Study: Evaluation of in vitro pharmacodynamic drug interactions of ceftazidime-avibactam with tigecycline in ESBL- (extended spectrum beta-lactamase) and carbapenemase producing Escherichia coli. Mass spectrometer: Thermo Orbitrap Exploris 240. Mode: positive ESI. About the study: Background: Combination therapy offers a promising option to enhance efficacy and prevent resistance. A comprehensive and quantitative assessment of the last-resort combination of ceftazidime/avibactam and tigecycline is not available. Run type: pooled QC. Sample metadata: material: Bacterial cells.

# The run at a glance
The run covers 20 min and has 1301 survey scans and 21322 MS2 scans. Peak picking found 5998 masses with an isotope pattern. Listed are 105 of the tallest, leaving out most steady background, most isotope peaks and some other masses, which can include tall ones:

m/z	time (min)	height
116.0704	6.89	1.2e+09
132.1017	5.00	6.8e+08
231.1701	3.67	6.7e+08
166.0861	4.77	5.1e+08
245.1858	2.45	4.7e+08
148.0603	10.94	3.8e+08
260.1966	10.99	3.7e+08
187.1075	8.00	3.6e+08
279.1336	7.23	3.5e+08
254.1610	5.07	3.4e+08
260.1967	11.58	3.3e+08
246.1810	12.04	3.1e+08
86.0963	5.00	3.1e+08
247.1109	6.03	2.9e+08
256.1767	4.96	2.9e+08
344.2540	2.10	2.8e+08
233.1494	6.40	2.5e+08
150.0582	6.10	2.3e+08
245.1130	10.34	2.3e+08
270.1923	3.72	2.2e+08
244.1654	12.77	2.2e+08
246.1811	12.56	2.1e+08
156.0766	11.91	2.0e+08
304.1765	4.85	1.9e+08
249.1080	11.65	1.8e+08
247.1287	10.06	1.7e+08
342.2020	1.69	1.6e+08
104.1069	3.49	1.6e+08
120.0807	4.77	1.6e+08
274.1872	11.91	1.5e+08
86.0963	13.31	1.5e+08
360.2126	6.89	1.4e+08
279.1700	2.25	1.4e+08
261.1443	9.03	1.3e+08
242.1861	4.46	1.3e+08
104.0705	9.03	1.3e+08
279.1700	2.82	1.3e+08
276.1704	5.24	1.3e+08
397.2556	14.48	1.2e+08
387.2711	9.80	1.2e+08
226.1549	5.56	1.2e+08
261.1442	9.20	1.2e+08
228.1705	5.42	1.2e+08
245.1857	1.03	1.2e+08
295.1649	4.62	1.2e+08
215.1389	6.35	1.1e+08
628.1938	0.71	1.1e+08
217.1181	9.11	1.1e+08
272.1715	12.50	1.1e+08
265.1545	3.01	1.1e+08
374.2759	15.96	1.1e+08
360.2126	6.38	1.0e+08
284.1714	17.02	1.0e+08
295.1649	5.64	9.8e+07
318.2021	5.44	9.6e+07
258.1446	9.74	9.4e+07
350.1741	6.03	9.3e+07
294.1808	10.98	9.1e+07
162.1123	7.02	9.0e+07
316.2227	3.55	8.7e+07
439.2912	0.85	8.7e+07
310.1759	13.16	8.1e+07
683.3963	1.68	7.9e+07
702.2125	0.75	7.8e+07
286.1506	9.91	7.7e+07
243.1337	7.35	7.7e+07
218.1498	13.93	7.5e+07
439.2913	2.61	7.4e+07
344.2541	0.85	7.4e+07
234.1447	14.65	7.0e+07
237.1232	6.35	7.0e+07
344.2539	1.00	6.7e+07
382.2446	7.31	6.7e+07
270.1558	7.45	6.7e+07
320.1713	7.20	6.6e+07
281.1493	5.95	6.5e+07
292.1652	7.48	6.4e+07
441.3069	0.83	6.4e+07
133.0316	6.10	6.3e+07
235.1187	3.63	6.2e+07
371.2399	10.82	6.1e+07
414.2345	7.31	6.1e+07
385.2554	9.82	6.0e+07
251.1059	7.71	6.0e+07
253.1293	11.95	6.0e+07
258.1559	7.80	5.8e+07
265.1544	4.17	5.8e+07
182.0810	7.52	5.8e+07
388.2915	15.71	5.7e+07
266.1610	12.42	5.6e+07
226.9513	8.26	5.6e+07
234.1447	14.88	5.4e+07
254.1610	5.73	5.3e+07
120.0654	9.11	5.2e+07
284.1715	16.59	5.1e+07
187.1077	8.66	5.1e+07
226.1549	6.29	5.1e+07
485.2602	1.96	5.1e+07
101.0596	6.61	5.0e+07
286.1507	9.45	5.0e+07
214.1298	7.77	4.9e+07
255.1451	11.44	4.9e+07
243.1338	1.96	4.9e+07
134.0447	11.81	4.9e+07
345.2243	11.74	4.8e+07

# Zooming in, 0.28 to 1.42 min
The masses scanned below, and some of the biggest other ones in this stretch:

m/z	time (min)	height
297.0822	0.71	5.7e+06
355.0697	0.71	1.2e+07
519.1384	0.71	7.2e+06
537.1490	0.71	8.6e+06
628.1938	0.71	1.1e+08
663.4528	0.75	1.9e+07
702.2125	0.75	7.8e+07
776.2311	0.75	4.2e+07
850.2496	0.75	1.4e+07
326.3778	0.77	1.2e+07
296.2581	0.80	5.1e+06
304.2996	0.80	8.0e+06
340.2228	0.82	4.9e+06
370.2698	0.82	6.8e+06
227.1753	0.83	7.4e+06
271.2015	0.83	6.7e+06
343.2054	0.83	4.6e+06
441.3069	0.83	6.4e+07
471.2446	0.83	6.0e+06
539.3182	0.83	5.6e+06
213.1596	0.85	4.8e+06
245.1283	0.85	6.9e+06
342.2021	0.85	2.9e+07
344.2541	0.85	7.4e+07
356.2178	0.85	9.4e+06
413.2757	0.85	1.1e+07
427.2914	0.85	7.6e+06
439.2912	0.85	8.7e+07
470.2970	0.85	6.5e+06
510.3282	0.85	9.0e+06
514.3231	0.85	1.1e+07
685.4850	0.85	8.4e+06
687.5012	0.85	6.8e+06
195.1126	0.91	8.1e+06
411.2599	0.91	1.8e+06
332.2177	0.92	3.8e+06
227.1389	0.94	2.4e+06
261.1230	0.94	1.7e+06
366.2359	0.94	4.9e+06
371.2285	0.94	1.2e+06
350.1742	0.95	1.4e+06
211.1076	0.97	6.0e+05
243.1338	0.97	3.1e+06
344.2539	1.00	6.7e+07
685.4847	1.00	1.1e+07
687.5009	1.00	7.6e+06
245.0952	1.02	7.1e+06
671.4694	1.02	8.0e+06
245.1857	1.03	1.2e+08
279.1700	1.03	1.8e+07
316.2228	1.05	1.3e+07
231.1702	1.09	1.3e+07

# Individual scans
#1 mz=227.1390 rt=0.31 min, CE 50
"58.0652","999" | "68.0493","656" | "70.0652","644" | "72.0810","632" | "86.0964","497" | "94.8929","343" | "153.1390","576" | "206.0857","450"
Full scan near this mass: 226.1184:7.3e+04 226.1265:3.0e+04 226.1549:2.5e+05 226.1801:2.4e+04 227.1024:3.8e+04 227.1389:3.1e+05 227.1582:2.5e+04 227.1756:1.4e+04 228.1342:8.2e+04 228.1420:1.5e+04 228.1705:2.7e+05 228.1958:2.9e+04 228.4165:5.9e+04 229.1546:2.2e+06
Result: Ion formula C11H19N2O3+; adduct and structure open. Estimated probability 0.99.
Annotated peaks:
  58.0652: C3H8N+
  68.0493: C4H6N+
  70.0652: C4H8N+
  72.0810: C4H10N+
  86.0964: C5H12N+
  153.1390: C9H17N2+

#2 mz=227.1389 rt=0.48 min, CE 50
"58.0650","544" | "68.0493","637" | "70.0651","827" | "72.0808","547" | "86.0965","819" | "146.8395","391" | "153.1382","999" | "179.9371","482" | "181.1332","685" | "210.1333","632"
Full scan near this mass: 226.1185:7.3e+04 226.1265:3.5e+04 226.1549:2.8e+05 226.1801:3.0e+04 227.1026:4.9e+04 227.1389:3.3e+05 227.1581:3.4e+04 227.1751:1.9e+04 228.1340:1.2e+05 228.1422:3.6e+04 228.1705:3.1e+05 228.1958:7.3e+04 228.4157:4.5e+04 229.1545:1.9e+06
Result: C11H19N2O3+; most likely C11H18N2O3 as [M+H]+. No structure assigned. Estimated probability 0.94.
Annotated peaks:
  58.0650: C3H8N+
  68.0493: C4H6N+
  70.0651: C4H8N+
  72.0808: C4H10N+
  86.0965: C5H12N+
  153.1382: C9H17N2+
  181.1332: C10H17N2O+
Possible structures for C11H18N2O3 [M+H]+ (probability):
  cyclo(L-Leu-L-4-Hyp), CC(C)CC1NC(=O)C2CC(O)CN2C1=O: 12%
  CC(C)CC1NC(=O)C2C(O)CCN2C1=O: 10%
  CCC(C)C1NC(=O)C2C(O)CCN2C1=O: 7%
  CCC(C)C1NC(=O)C2CCC(O)N2C1=O: 4%
  Staphyloamide A, CCC(C)C1NC(=O)C2(O)CCCN2C1=O: 4%
  something else: 63%

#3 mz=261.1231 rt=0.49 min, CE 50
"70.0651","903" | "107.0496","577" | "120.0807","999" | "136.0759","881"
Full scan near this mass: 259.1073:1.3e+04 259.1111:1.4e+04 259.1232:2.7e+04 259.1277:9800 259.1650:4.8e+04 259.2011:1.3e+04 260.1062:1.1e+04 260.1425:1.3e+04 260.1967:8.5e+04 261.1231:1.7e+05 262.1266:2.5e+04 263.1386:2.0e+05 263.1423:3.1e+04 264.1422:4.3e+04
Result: cyclo(tyrosyl-prolyl), O=C1NC(Cc2ccc(O)cc2)C(=O)N2CCCC12 or a close isomer (C14H16N2O3, [M+H]+). Estimated probability 0.95.
Annotated peaks:
  70.0651: C4H8N+
  107.0496: C7H7O+
  120.0807: C8H10N+
  136.0759: C8H10NO+
Possible structures for C14H16N2O3 [M+H]+ (probability):
  cyclo(tyrosyl-prolyl), O=C1NC(Cc2ccc(O)cc2)C(=O)N2CCCC12: 48%
  something else: 52%

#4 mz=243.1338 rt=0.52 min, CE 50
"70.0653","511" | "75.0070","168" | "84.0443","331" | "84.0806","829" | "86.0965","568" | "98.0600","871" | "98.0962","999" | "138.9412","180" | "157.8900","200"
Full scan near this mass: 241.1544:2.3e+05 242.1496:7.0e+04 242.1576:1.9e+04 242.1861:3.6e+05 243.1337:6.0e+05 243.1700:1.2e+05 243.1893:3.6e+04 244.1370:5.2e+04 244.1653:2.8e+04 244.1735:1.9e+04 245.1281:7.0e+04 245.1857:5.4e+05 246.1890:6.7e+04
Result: Ion formula C11H19N2O4+; adduct and structure open. Estimated probability 0.99.
Annotated peaks:
  70.0653: C4H8N+
  75.0070: C2H3O3+
  84.0443: C4H6NO+
  84.0806: C5H10N+
  86.0965: C5H12N+
  98.0600: C5H8NO+
  98.0962: C6H12N+

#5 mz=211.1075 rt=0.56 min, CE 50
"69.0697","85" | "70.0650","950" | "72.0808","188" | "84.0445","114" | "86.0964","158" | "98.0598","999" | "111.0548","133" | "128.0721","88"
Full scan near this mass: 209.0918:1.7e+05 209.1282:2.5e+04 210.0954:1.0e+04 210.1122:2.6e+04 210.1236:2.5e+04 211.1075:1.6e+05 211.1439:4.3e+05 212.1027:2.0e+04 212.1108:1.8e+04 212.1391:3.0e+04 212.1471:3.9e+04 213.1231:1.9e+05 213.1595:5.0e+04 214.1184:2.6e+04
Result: Ion formula C10H15N2O3+; adduct and structure open. Estimated probability 0.99.
Annotated peaks:
  69.0697: C5H9+
  70.0650: C4H8N+
  72.0808: C4H10N+
  84.0445: C4H6NO+
  86.0964: C5H12N+
  98.0598: C5H8NO+
  111.0548: C5H7N2O+
Possible structures for C10H14N2O3 [M+H]+ (probability):
  Cyclic-Pro-hyp, O=C1C2CC(O)CN2C(=O)C2CCCN12: 10%
  something else: 90%

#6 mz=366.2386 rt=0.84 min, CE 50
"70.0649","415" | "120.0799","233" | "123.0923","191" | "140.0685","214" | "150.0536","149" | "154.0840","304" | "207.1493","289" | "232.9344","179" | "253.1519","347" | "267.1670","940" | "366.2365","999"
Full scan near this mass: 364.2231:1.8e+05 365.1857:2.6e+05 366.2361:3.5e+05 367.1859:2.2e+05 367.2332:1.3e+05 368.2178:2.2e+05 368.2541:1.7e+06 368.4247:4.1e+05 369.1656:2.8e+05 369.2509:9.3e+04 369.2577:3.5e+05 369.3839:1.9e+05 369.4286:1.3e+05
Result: Tentative composition C19H32N3O4+. Another ion of the same compound would help confirm this.

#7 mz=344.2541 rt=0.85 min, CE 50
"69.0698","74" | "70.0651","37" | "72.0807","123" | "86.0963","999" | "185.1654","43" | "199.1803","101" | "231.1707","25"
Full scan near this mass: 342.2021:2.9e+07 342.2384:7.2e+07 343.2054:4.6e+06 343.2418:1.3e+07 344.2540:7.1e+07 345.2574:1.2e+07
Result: C17H34N3O4+; most likely C17H33N3O4 as [M+H]+. No structure assigned. Estimated probability 0.97.
Annotated peaks:
  69.0698: C5H9+
  72.0807: C4H10N+
  86.0963: C5H12N+
  185.1654: C10H21N2O+
  199.1803: C11H23N2O+
Possible structures for C17H33N3O4 [M+H]+ (probability):
  Ile-Ile-Val, CCC(C)C(N)C(=O)NC(C(=O)NC(C(=O)O)C(C)C)C(C)CC: 18%
  Leu-Ile-Val, CCC(C)C(NC(=O)C(N)CC(C)C)C(=O)NC(C(=O)O)C(C)C: 7%
  Ile-Leu-Val, CCC(C)C(N)C(=O)NC(CC(C)C)C(=O)NC(C(=O)O)C(C)C: 7%
  Leu-Leu-Val, CC(C)CC(N)C(=O)NC(CC(C)C)C(=O)NC(C(=O)O)C(C)C: 5%
  something else: 63%

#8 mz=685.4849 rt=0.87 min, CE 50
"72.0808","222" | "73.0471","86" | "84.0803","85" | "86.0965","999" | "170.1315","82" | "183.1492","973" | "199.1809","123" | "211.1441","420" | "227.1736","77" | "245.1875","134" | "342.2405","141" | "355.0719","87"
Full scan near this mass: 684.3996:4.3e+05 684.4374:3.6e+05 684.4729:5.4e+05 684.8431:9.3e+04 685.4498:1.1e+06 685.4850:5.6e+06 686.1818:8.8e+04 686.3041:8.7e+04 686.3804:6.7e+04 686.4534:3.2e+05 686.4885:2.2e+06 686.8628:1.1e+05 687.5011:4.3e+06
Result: Small ions: 86.0965 C5H12N+, 84.0803 C5H10N+, 72.0808 C4H10N+. Possible markers: 86.0965 (leucine or isoleucine immonium). No formula scored well. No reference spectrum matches.

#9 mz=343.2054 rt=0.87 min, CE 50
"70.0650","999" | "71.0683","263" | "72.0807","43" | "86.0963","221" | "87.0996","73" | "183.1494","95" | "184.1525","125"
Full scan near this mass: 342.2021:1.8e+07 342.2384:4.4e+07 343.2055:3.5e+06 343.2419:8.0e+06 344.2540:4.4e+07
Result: C16H28N3O5+; most likely C16H27N3O5 as [M+H]+. No structure assigned. What was isolated is the M+1 isotope of that ion. Estimated probability 0.91. The spectrum may be mixed.

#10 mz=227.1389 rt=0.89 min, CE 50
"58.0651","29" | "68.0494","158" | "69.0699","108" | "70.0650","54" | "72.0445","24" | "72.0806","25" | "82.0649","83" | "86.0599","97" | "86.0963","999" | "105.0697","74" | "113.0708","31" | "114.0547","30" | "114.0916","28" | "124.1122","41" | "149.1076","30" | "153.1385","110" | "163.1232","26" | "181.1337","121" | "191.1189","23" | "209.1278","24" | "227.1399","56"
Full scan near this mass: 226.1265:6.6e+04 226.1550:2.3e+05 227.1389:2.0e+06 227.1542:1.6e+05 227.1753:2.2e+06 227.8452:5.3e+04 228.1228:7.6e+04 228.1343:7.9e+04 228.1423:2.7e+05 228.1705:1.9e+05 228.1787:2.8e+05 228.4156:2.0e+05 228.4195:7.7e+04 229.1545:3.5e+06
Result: C11H19N2O3+; most likely C11H18N2O3 as [M+H]+. No structure assigned. Estimated probability 0.89. Class: Carboxylic acids and derivatives. The spectrum may be mixed.
Annotated peaks:
  68.0494: C4H6N+
  69.0699: C5H9+
  70.0650: C4H8N+
  82.0649: C5H8N+
  86.0599: C4H8NO+
  86.0963: C5H12N+
  105.0697: C8H9+
  124.1122: C8H14N+
  153.1385: C9H17N2+
  181.1337: C10H17N2O+
  227.1399: precursor
Possible structures for C11H18N2O3 [M+H]+ (probability):
  CC(C)CC1NC(=O)C2C(O)CCN2C1=O: 6%
  CCC(C)C1NC(=O)C2C(O)CCN2C1=O: 6%
  CC(C)CC1N=C(O)C2CCC(O)N2C1=O: 5%
  Staphyloamide A, CCC(C)C1NC(=O)C2(O)CCCN2C1=O: 4%
  something else: 79%

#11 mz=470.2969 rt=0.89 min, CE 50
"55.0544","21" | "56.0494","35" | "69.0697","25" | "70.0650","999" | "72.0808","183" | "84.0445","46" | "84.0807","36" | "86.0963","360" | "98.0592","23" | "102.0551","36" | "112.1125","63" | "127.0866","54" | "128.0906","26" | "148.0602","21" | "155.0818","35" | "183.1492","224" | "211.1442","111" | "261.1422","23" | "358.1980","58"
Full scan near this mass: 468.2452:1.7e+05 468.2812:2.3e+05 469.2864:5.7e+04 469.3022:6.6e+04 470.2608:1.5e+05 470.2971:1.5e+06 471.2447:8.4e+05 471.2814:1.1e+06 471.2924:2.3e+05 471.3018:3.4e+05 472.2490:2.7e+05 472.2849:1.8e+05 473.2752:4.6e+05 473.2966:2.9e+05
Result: Tentative composition C22H40N5O6+. Estimated probability 0.53.
Annotated peaks:
  70.0650: C4H8N+
  72.0808: C4H10N+
  84.0445: C4H6NO+
  86.0963: C5H12N+
  112.1125: C7H14N+
  127.0866: C6H11N2O+
  183.1492: C10H19N2O+
  211.1442: C11H19N2O2+
  358.1980: C16H28N3O6+

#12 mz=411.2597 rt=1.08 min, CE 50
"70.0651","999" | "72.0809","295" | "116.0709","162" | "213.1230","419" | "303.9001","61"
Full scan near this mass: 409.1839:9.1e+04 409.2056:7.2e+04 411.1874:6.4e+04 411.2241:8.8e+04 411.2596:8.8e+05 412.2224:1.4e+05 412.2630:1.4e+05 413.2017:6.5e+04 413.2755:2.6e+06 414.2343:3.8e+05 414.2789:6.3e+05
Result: Tentatively CC(C)C(N)C(=O)NC(C(=O)N1CCCC1C(=O)N1CCCC1C(=O)O)C(C)C or a related isomer (C20H34N4O5, [M+H]+). Estimated probability 0.53. Class: Polypeptides.
Annotated peaks:
  70.0651: C4H8N+
  72.0809: C4H10N+
  116.0709: C5H10NO2+
  213.1230: C10H17N2O3+
Possible structures for C20H34N4O5 [M+H]+ (probability):
  CC(C)C(N)C(=O)NC(C(=O)N1CCCC1C(=O)N1CCCC1C(=O)O)C(C)C: 48%
  something else: 52%

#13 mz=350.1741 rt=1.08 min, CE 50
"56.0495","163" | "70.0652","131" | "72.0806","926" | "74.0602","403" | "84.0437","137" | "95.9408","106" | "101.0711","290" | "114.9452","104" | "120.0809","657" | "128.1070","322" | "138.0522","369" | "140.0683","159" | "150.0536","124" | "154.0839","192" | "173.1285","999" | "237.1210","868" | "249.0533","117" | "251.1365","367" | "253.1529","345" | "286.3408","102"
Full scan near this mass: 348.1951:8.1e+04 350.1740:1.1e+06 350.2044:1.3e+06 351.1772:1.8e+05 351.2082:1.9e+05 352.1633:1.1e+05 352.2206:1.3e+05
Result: C14H28N3O5S+; most likely C14H27N3O5S as [M+H]+. No structure assigned. This scan alone may not settle the call. Estimated probability 0.92. The spectrum may be mixed.
Annotated peaks:
  56.0495: C3H6N+
  70.0652: C4H8N+
  72.0806: C4H10N+
  74.0602: C3H8NO+
  84.0437: C4H6NO+
  101.0711: C4H9N2O+
  120.0809: C8H10N+
  128.1070: C7H14NO+
  173.1285: C8H17N2O2+
  249.0533: C8H13N2O5S+
Possible structures for C14H27N3O5S [M+H]+ (probability):
  Thr-Val-Met, CSCCC(NC(=O)C(NC(=O)C(N)C(C)O)C(C)C)C(=O)O: 43%
  something else: 57%

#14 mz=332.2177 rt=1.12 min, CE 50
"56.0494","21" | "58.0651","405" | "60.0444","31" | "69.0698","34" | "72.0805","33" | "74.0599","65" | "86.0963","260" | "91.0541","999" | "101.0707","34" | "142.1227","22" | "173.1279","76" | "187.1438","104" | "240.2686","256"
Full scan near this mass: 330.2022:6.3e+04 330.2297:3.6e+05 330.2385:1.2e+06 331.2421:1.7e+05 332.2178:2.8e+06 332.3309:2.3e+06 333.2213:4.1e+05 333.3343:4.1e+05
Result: C15H30N3O5+; most likely C15H29N3O5 as [M+H]+. No structure assigned. Estimated probability 0.93. Class: Carboxylic acids and derivatives. This scan alone may not settle the call.
Annotated peaks:
  58.0651: C3H8N+
  74.0599: C3H8NO+
  86.0963: C5H12N+
  91.0541: C7H7+
  173.1279: C8H17N2O2+
  187.1438: C9H19N2O2+

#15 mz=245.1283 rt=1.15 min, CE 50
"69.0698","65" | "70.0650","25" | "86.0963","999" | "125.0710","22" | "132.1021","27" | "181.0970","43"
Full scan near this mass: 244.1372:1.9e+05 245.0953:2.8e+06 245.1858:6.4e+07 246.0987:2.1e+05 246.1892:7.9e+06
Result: Tentatively cyclo(L-Phe-D-Pro), O=C1NC(Cc2ccccc2)C(=O)N2CCCC12 or a related isomer (C14H16N2O2, [M+H]+). Estimated probability 0.64. The spectrum may be mixed.
Annotated peaks:
  69.0698: C5H9+
  86.0963: C5H12N+
  181.0970: C9H13N2O2+
Possible structures for C14H16N2O2 [M+H]+ (probability):
  cyclo(L-Phe-D-Pro), O=C1NC(Cc2ccccc2)C(=O)N2CCCC12: 44%
  something else: 56%

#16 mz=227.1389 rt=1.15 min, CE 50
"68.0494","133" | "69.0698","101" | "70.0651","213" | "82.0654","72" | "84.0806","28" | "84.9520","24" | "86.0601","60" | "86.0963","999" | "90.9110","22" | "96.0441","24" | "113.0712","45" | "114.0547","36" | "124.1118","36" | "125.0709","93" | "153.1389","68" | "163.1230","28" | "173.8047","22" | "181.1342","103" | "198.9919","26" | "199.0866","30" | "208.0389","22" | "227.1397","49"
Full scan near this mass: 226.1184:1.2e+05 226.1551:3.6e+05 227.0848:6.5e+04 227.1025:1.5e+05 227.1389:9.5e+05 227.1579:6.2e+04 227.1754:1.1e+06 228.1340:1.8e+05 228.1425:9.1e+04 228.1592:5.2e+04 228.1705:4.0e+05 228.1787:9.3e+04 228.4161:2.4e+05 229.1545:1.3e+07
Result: C11H19N2O3+; most likely C11H18N2O3 as [M+H]+. No structure assigned. Estimated probability 0.86. Class: Carboxylic acids and derivatives. The spectrum may be mixed.
Annotated peaks:
  68.0494: C4H6N+
  69.0698: C5H9+
  70.0651: C4H8N+
  82.0654: C5H8N+
  86.0601: C4H8NO+
  86.0963: C5H12N+
  113.0712: C5H9N2O+
  125.0709: C6H9N2O+
  153.1389: C9H17N2+
  181.1342: C10H17N2O+
  227.1397: precursor
Possible structures for C11H18N2O3 [M+H]+ (probability):
  CCC(C)C1NC(=O)C2C(O)CCN2C1=O: 8%
  CCC(C)C1NC(=O)C2CCC(O)N2C1=O: 5%
  cyclo(2-Hydroxy-Pro-Leu), CC(C)CC1NC(=O)C2(O)CCCN2C1=O: 4%
  Staphyloamide A, CCC(C)C1NC(=O)C2(O)CCCN2C1=O: 4%
  CC(C)CC1NC(=O)C2C(O)CCN2C1=O: 3%
  something else: 76%

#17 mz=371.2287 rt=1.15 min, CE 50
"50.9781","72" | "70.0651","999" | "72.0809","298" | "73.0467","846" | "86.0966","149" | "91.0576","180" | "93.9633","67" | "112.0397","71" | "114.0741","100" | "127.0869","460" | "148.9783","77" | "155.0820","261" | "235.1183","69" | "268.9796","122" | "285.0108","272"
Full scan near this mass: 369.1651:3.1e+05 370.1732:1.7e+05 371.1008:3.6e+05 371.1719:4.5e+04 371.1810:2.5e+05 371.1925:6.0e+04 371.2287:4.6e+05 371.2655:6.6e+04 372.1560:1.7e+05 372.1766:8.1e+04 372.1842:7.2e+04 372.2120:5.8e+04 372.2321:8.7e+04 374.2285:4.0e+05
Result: Likely metal adduct ion. Estimated probability 0.88. The spectrum may be mixed.

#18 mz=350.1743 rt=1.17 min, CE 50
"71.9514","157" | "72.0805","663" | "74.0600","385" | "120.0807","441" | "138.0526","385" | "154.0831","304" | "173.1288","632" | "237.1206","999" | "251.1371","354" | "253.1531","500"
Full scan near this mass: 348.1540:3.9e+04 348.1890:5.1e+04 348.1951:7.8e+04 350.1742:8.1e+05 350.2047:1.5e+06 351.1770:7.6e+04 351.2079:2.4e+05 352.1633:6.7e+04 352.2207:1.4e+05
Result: C14H28N3O5S+; most likely C14H27N3O5S as [M+H]+. No structure assigned. This scan alone may not settle the call. Estimated probability 0.92. The spectrum may be mixed.
Annotated peaks:
  72.0805: C4H10N+
  74.0600: C3H8NO+
  120.0807: C8H10N+
  154.0831: C3H12N3O4+
  173.1288: C8H17N2O2+
Possible structures for C14H27N3O5S [M+H]+ (probability):
  Thr-Val-Met, CSCCC(NC(=O)C(NC(=O)C(N)C(C)O)C(C)C)C(=O)O: 43%
  something else: 57%

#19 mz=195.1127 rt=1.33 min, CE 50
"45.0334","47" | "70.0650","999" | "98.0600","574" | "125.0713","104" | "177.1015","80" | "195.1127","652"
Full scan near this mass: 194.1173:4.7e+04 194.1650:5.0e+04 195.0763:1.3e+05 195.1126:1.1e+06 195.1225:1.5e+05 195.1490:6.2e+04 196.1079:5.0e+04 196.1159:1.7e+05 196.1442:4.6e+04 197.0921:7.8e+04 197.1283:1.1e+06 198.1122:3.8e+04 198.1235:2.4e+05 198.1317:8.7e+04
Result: Ion formula C10H15N2O2+; adduct and structure open. Estimated probability 1.00.
Annotated peaks:
  45.0334: C2H5O+
  70.0650: C4H8N+
  98.0600: C5H8NO+
  125.0713: C6H9N2O+
  177.1015: C10H13N2O+
  195.1127: precursor

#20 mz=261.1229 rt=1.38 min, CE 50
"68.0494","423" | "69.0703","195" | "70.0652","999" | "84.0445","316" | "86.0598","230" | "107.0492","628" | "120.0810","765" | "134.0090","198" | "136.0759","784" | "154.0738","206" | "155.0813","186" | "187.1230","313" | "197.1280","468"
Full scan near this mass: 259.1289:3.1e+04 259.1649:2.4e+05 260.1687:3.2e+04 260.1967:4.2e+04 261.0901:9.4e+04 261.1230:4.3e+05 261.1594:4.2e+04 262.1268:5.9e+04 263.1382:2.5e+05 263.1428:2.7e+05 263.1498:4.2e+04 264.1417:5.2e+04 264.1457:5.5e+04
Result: [M+H]+ of C14H16N2O3. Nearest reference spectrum cyclo(tyrosyl-prolyl), O=C1NC(Cc2ccc(O)cc2)C(=O)N2CCCC12; the fit is partial, so an isomer is as likely. (Organic acids and derivatives / Carboxylic acids and derivatives).
Annotated peaks:
  70.0652: C4H8N+
  84.0445: C4H6NO+
  107.0492: C7H7O+
  120.0810: C8H10N+
  136.0759: C8H10NO+
  155.0813: C7H11N2O2+

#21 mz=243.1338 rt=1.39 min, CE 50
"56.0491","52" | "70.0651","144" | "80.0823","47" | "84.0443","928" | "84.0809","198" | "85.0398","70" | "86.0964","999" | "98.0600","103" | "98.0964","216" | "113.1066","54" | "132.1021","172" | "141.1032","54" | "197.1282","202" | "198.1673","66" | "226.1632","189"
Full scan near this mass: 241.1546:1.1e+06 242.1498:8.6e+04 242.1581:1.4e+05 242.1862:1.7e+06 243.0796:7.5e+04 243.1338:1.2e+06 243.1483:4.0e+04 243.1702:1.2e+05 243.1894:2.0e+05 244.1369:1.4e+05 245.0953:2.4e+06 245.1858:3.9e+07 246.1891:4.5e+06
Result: Ion formula C11H19N2O4+; adduct and structure open. Estimated probability 1.00. Class: Carboxylic acids and derivatives.
Annotated peaks:
  56.0491: C3H6N+
  70.0651: C4H8N+
  84.0443: C4H6NO+
  84.0809: C5H10N+
  85.0398: C3H5N2O+
  86.0964: C5H12N+
  98.0600: C5H8NO+
  98.0964: C6H12N+
  113.1066: C6H13N2+
  132.1021: C6H14NO2+
  141.1032: C7H13N2O+
  197.1282: C10H17N2O2+

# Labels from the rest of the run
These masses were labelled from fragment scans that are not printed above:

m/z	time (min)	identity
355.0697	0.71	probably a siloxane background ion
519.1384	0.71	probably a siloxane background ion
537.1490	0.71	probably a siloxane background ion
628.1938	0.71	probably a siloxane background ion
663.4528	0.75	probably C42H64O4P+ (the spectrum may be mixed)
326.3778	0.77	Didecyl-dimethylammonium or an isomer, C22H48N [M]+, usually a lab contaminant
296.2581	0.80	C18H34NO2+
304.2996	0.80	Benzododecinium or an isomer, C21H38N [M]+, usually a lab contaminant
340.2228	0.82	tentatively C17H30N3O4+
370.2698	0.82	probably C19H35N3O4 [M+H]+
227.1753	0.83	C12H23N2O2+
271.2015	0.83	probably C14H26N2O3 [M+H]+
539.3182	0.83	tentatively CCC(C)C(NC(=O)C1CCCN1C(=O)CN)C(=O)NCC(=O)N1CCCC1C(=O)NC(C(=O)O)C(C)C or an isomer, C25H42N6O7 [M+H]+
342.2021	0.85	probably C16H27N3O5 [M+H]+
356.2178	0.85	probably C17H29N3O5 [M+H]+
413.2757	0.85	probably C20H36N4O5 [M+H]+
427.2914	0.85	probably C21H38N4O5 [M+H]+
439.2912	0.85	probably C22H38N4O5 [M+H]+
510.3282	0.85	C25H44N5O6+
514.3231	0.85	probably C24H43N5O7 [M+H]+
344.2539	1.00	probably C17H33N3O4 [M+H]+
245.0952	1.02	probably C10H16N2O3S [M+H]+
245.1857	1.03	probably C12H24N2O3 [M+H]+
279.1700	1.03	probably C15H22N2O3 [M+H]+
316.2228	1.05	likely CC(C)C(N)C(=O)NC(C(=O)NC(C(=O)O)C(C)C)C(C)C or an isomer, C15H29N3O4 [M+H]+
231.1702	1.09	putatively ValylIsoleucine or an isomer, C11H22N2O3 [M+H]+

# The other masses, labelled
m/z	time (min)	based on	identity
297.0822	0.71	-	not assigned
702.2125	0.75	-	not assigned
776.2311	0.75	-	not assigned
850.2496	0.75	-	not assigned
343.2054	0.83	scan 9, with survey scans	probably an isotope peak of 342.2021
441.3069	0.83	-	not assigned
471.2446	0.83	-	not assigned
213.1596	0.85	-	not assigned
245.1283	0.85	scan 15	tentatively cyclo(L-Phe-D-Pro) or an isomer, C14H16N2O2 [M+H]+ (the spectrum may be mixed)
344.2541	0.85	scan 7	probably C17H33N3O4 [M+H]+
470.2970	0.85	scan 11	tentatively C22H40N5O6+
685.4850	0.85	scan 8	not assigned
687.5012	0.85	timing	probably [2M+H]+ of the molecule that gives 344.2541 (C17H33N3O4)
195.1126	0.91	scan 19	C10H15N2O2+
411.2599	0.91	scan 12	tentatively CC(C)C(N)C(=O)NC(C(=O)N1CCCC1C(=O)N1CCCC1C(=O)O)C(C)C or an isomer, C20H34N4O5 [M+H]+
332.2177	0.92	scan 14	probably C15H29N3O5 [M+H]+
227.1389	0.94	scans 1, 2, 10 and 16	probably C11H18N2O3 [M+H]+
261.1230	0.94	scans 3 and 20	cyclo(tyrosyl-prolyl) or an isomer, C14H16N2O3 [M+H]+
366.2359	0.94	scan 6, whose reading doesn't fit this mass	not assigned
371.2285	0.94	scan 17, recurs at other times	probably a metal adduct ion (perhaps background, or a peak's tail)
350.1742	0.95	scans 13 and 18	probably C14H27N3O5S [M+H]+ (the spectrum may be mixed)
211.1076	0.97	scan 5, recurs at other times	C10H15N2O3+ (perhaps background, or a peak's tail)
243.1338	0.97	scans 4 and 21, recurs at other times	C11H19N2O4+ (perhaps background, or a peak's tail)
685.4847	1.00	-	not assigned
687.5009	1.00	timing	probably [2M+H]+ of the molecule that gives 344.2539 (C17H33N3O4)
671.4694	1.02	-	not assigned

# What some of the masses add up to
- At 0.85 min, 2 masses probably come from one molecule, C17H33N3O4: 344.2541 [M+H]+ and 687.5012 [2M+H]+.
- At 1.00 min, 2 masses probably come from one molecule, C17H33N3O4: 344.2539 [M+H]+ and 687.5009 [2M+H]+.